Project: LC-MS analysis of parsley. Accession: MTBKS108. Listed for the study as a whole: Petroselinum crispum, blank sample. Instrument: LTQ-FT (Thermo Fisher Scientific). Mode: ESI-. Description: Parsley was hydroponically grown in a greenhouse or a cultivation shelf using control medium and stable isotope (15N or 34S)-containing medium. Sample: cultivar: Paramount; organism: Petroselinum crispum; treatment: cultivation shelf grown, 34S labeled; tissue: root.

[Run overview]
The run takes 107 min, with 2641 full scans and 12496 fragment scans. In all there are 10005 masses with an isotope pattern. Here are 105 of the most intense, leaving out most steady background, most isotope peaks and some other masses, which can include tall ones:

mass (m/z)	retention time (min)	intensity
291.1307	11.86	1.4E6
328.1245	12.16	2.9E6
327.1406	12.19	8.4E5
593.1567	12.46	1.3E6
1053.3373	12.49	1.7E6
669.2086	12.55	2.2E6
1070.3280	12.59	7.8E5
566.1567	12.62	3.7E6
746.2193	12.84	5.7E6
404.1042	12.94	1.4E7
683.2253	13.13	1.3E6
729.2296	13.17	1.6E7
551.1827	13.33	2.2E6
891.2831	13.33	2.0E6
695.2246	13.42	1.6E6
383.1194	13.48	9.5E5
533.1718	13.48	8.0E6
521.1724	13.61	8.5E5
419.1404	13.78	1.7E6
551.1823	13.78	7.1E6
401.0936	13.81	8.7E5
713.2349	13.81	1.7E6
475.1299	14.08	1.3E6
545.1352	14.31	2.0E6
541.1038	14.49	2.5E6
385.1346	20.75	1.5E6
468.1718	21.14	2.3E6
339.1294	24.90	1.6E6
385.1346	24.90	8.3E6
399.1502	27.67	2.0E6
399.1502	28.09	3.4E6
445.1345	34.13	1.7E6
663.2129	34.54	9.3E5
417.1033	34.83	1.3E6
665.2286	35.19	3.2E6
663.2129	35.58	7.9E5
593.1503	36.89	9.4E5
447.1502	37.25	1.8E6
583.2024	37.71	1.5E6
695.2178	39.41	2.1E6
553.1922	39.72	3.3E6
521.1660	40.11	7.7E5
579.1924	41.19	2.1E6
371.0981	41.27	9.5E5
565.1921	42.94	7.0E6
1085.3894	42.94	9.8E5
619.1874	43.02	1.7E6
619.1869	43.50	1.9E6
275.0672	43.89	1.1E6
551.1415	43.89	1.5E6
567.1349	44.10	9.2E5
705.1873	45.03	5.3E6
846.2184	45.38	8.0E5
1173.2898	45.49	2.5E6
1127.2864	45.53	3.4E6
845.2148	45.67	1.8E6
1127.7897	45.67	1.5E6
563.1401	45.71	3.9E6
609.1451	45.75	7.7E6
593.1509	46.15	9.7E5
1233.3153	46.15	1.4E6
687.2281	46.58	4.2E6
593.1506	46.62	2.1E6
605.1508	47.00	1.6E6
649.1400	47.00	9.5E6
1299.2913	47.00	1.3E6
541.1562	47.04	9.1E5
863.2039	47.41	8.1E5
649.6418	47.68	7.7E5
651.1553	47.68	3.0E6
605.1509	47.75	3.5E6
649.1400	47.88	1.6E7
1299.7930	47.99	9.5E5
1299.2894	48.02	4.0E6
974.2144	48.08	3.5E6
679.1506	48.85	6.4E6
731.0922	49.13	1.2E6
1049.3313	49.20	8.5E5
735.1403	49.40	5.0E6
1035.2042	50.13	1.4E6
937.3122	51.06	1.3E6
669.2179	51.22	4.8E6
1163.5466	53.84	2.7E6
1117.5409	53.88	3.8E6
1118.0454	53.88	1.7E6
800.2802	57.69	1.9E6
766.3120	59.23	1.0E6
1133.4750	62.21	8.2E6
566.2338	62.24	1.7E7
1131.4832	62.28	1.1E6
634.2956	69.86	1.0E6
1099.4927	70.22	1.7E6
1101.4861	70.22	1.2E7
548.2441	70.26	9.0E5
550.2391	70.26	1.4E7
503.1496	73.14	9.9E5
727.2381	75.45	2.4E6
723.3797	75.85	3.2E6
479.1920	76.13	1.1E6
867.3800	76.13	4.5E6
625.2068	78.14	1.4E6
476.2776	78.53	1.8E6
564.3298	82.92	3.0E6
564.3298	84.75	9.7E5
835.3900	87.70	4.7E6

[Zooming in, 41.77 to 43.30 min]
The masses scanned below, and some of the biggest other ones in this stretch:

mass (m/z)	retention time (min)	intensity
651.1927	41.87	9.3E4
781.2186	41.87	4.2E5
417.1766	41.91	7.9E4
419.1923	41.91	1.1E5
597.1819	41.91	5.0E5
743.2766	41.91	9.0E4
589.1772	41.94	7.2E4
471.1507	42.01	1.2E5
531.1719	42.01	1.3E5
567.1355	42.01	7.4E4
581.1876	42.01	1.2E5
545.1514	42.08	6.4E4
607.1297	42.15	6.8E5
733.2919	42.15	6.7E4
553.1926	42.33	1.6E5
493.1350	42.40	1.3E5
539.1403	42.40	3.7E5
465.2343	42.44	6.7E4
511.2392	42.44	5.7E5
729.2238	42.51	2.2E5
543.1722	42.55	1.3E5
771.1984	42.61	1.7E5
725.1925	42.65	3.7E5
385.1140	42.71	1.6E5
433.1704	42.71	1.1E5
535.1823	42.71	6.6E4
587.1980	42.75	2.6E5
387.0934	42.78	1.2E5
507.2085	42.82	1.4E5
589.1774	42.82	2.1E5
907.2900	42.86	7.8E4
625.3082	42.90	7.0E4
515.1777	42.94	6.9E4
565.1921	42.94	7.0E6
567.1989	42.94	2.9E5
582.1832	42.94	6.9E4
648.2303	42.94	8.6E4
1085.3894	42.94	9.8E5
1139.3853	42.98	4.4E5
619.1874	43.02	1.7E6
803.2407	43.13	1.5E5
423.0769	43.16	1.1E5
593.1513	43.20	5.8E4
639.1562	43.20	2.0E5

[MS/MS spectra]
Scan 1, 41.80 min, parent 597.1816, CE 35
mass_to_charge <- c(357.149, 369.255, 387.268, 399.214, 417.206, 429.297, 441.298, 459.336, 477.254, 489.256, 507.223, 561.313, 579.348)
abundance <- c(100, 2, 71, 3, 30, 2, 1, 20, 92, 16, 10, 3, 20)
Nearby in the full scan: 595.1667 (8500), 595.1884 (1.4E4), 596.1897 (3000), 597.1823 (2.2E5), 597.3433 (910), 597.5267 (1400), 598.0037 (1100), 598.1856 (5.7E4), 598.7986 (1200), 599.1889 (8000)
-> Tentative composition C27H33O15-. This scan alone may not settle the call. Some main peaks are unassigned, so the spectrum may be mixed.

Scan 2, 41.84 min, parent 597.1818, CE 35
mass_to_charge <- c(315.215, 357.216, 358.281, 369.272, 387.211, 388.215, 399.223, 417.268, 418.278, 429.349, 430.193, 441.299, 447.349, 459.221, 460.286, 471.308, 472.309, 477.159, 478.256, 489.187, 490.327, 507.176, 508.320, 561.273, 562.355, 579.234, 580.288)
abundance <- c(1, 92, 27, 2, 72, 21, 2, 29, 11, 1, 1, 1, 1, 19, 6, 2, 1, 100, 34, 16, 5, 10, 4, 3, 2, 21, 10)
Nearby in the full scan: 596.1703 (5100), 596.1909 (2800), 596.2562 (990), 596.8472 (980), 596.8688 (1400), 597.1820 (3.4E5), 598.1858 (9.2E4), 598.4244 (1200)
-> Tentative composition C27H33O15-. This scan alone may not settle the call. Some main peaks are unassigned, so the spectrum may be mixed.

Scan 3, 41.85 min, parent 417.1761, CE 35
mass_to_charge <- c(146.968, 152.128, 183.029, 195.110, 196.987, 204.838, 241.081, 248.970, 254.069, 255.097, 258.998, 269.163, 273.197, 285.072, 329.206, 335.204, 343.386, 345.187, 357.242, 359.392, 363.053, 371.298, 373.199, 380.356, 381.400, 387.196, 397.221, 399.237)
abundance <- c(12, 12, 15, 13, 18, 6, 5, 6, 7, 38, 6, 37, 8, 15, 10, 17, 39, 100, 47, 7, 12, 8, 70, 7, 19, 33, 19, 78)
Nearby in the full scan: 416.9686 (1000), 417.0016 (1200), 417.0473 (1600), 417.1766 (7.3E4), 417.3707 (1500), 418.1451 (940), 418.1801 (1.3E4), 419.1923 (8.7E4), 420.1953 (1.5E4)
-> Tentative composition C19H29O10-. Some main peaks are unassigned, so the spectrum may be mixed.

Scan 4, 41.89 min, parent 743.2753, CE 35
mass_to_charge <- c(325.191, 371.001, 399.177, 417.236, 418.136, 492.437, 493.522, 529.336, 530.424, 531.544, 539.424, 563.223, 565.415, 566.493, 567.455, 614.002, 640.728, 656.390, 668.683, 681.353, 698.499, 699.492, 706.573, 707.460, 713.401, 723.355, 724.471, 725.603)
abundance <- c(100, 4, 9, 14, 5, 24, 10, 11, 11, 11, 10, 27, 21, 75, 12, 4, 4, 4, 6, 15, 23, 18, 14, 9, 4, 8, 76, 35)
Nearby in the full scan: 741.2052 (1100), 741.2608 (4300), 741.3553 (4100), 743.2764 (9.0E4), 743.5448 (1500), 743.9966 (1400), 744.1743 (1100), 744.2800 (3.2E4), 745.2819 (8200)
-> Tentative composition C34H47O18-. Some main peaks are unassigned, so the spectrum may be mixed.

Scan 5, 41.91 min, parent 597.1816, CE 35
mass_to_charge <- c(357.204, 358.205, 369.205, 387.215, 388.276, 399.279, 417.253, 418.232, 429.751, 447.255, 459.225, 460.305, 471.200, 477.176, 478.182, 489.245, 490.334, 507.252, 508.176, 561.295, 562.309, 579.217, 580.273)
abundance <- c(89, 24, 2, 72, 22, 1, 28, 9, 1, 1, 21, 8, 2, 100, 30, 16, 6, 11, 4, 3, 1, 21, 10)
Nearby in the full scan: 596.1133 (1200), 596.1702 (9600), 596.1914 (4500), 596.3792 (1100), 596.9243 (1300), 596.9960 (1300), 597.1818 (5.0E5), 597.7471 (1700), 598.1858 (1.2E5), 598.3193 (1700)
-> Tentative composition C27H33O15-. This scan alone may not settle the call.

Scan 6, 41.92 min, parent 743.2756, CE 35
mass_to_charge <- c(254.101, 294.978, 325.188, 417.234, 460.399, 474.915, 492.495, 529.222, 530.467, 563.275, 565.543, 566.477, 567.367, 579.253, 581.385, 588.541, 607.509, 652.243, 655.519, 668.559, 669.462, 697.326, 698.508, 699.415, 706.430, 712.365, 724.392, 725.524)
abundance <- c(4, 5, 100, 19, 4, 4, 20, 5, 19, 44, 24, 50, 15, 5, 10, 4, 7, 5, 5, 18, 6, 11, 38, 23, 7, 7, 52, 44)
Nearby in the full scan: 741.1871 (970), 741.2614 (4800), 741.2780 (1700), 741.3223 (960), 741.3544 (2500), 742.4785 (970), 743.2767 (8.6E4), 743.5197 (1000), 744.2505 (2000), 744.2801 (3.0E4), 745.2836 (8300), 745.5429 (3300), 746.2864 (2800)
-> Tentative composition C34H47O18-. Some main peaks are unassigned, so the spectrum may be mixed.

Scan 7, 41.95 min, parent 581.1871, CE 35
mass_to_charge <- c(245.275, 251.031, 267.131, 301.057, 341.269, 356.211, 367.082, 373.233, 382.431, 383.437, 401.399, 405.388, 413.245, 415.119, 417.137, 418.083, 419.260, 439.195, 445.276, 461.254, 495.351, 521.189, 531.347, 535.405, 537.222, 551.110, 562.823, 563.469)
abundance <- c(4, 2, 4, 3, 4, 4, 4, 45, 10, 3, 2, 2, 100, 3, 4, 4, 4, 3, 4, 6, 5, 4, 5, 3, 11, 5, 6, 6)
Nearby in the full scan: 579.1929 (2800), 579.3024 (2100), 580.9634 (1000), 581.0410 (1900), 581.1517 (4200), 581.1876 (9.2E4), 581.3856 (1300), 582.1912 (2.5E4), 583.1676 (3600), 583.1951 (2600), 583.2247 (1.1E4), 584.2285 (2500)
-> Tentative composition C27H33O14-. This scan alone may not settle the call. Some main peaks are unassigned, so the spectrum may be mixed.

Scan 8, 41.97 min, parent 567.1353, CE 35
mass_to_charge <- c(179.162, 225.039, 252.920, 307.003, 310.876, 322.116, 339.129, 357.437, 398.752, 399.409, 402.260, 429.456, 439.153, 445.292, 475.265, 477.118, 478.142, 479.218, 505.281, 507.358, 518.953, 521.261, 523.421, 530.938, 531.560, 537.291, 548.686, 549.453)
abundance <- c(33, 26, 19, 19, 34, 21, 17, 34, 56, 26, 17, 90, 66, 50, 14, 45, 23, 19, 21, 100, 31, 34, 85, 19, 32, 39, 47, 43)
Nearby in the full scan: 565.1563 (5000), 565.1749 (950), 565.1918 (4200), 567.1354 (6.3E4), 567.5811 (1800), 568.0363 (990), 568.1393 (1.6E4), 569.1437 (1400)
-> Tentative composition C25H27O15-. This scan alone may not settle the call. Some main peaks are unassigned, so the spectrum may be mixed.

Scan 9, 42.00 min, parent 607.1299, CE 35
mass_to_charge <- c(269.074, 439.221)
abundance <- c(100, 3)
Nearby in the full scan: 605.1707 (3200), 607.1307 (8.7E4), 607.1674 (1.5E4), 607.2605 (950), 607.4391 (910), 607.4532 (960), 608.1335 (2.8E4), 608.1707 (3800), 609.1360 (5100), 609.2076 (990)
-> Tentative composition C27H27O16-. This scan alone may not settle the call. Some main peaks are unassigned, so the spectrum may be mixed.

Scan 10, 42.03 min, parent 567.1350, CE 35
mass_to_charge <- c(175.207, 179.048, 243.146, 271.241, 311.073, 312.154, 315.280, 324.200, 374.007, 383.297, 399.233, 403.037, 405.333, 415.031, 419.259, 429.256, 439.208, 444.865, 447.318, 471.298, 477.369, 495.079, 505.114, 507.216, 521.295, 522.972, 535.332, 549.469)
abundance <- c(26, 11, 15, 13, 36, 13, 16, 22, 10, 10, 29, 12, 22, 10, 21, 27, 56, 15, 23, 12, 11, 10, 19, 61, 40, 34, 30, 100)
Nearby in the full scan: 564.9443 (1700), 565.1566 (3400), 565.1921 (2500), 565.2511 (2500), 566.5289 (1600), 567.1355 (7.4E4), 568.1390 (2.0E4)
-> Tentative composition C25H27O15-. Some main peaks are unassigned, so the spectrum may be mixed.

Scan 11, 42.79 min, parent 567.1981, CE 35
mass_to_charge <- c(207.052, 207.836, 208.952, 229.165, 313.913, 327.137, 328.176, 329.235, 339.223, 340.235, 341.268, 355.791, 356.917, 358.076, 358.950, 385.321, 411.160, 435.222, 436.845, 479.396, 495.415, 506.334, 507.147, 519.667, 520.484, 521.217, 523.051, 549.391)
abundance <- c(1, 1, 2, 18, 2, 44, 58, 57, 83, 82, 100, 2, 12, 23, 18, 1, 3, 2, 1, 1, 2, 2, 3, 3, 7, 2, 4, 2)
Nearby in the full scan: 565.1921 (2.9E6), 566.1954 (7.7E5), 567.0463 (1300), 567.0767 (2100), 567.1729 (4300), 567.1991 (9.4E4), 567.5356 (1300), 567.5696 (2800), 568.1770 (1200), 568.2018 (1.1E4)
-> Tentative composition C27H33O13-. The selected precursor is its M+2 isotope peak.

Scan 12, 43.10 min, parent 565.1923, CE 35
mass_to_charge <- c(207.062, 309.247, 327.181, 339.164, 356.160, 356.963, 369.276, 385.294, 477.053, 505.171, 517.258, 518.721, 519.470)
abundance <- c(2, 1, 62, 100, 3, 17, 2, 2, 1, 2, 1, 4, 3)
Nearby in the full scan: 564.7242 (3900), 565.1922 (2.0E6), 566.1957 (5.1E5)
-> The ion is C27H33O13-. This scan alone may not settle the call.

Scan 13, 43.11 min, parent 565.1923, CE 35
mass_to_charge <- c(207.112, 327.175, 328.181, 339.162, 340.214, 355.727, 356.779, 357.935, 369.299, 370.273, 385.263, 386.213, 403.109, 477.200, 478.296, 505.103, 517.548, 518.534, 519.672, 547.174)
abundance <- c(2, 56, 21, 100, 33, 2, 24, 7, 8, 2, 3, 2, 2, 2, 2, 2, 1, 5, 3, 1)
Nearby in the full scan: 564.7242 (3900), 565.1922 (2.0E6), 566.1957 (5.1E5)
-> Tentative composition C27H33O13-.

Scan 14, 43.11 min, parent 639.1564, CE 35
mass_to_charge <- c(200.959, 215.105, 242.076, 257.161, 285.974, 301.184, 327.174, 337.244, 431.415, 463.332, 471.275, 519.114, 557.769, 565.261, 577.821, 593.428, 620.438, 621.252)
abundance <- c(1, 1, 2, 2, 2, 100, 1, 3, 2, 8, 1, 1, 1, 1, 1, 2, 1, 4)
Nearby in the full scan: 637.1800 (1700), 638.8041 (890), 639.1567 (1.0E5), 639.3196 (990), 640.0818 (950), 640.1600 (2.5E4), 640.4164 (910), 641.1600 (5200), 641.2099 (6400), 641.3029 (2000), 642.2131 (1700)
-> Tentative composition C28H31O17-. This scan alone may not settle the call. Some main peaks are unassigned, so the spectrum may be mixed.

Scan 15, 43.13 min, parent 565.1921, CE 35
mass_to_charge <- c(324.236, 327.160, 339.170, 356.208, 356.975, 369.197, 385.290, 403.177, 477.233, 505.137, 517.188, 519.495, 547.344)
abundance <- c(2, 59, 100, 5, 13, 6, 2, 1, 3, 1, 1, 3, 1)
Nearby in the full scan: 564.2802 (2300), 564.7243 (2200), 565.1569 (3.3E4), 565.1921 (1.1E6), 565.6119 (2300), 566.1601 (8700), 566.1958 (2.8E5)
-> The ion is C27H33O13-. This scan alone may not settle the call. Some main peaks are unassigned, so the spectrum may be mixed.

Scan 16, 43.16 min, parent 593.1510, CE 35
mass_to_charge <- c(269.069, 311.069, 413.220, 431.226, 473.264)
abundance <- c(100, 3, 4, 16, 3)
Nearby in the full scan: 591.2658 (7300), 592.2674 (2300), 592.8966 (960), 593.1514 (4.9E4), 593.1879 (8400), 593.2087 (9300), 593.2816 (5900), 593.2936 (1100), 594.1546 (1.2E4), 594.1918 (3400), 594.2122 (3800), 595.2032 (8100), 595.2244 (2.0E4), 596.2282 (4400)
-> The ion is C27H29O15-. This scan alone may not settle the call.

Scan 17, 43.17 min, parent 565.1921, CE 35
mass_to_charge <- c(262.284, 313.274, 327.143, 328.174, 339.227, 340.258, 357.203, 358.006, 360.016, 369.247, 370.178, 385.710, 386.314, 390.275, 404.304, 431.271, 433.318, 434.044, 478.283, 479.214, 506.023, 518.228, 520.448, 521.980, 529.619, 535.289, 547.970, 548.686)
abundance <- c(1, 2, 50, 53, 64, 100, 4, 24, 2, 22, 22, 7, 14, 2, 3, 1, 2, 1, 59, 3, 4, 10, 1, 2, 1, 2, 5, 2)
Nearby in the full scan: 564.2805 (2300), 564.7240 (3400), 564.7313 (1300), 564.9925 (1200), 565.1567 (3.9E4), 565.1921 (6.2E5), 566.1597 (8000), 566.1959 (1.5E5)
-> Tentative composition C27H33O13-. This scan alone may not settle the call. Some main peaks are unassigned, so the spectrum may be mixed.

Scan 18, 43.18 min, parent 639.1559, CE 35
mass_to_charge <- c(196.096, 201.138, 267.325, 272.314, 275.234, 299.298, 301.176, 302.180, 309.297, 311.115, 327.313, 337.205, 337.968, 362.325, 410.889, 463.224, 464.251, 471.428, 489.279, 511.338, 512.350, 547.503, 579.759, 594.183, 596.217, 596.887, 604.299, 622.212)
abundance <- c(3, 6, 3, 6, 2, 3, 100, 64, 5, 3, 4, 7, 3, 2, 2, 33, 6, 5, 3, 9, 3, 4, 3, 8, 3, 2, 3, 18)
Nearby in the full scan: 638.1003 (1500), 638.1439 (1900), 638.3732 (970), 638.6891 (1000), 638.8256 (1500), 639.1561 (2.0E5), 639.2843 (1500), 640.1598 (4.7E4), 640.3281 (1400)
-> Tentative composition C28H31O17-. This scan alone may not settle the call. Some main peaks are unassigned, so the spectrum may be mixed.

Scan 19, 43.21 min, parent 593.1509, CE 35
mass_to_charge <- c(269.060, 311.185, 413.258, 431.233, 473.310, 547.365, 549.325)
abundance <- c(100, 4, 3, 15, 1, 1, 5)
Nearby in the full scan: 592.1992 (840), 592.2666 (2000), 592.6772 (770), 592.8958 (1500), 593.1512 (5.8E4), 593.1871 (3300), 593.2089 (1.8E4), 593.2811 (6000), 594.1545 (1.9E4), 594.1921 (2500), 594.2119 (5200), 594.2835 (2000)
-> The ion is C27H29O15-. (p = 0.95).
Ranked candidates for C27H30O15 [M-H]-: 0.13 kaempferol-3-O-rutinoside, CC1OC(OCC2OC(Oc3c(-c4ccc(O)cc4)oc4cc(O)cc(O)c4c3=O)C(O)C(O)C2O)C(O)C(O)C1O; 0.04 CC1OC(OCC2OC(Oc3cc(O)cc4oc(-c5ccc(O)cc5)c(O)c(=O)c34)C(O)C(O)C2O)C(O)C(O)C1O; 0.04 Saponarin, O=c1cc(-c2ccc(O)cc2)oc2cc(OC3OC(CO)C(O)C(O)C3O)c(C3OC(CO)C(O)C(O)C3O)c(O)c12; 0.04 Kaempferol-3-O-glucoside-7-O-rhamnoside, CC1OC(Oc2cc(O)c3c(=O)c(OC4OC(CO)C(O)C(O)C4O)c(-c4ccc(O)cc4)oc3c2)C(O)C(O)C1O; 0.75 none of these

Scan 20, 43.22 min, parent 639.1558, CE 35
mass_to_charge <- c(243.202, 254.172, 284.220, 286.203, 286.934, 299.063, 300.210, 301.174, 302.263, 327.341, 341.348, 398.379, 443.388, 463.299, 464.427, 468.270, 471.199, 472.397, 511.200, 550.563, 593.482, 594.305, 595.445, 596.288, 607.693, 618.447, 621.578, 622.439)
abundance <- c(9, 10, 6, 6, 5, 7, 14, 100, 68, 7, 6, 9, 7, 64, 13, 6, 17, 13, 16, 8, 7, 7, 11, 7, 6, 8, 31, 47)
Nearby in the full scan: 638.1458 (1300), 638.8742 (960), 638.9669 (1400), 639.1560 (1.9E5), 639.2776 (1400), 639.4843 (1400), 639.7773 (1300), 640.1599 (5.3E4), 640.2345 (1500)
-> Tentative composition C28H31O17-. This scan alone may not settle the call. Some main peaks are unassigned, so the spectrum may be mixed.

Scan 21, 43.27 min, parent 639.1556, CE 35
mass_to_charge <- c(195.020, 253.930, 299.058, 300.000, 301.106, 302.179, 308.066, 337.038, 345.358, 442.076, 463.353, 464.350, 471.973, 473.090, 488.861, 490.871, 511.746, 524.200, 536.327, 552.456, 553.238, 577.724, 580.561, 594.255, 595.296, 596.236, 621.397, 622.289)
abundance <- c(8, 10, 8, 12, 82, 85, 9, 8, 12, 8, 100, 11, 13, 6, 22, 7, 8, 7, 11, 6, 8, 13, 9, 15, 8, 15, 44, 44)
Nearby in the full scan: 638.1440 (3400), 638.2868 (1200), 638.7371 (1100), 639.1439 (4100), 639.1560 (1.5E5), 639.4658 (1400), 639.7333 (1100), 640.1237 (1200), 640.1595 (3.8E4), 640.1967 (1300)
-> Tentative composition C28H31O17-. This scan alone may not settle the call. Some main peaks are unassigned, so the spectrum may be mixed.

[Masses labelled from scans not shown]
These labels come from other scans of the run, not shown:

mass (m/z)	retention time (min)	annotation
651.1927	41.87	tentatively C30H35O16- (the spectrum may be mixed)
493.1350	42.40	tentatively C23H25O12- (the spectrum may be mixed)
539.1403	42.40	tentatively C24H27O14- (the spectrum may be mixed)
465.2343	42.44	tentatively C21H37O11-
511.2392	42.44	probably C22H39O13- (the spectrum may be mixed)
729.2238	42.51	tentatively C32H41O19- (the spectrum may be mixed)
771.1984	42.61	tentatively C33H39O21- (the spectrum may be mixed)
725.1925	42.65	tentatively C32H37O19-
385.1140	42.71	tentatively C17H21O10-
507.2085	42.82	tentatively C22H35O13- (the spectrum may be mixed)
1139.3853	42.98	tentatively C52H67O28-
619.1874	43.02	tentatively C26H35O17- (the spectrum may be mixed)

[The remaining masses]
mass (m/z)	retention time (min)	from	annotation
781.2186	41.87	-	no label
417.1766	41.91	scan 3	tentatively C19H29O10- (the spectrum may be mixed)
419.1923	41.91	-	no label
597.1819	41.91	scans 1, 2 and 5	tentatively C27H33O15- (the spectrum may be mixed)
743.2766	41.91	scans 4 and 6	tentatively C34H47O18- (the spectrum may be mixed)
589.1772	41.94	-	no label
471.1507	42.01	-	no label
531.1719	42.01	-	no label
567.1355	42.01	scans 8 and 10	tentatively C25H27O15- (the spectrum may be mixed)
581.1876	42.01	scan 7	tentatively C27H33O14- (the spectrum may be mixed)
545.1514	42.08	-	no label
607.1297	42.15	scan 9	tentatively C27H27O16- (the spectrum may be mixed)
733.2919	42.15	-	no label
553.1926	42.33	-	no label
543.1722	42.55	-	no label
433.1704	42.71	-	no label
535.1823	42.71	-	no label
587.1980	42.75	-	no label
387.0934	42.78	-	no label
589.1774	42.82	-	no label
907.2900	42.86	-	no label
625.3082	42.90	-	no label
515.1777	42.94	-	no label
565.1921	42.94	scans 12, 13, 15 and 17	probably C27H33O13-
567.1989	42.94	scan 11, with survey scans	probably an isotope peak of 565.1921
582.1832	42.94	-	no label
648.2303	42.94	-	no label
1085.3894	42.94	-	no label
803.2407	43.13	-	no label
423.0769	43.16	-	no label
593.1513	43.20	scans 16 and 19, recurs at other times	probably C27H29O15- (perhaps background, or a peak's tail)
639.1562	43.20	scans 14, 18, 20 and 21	tentatively C28H31O17- (the spectrum may be mixed)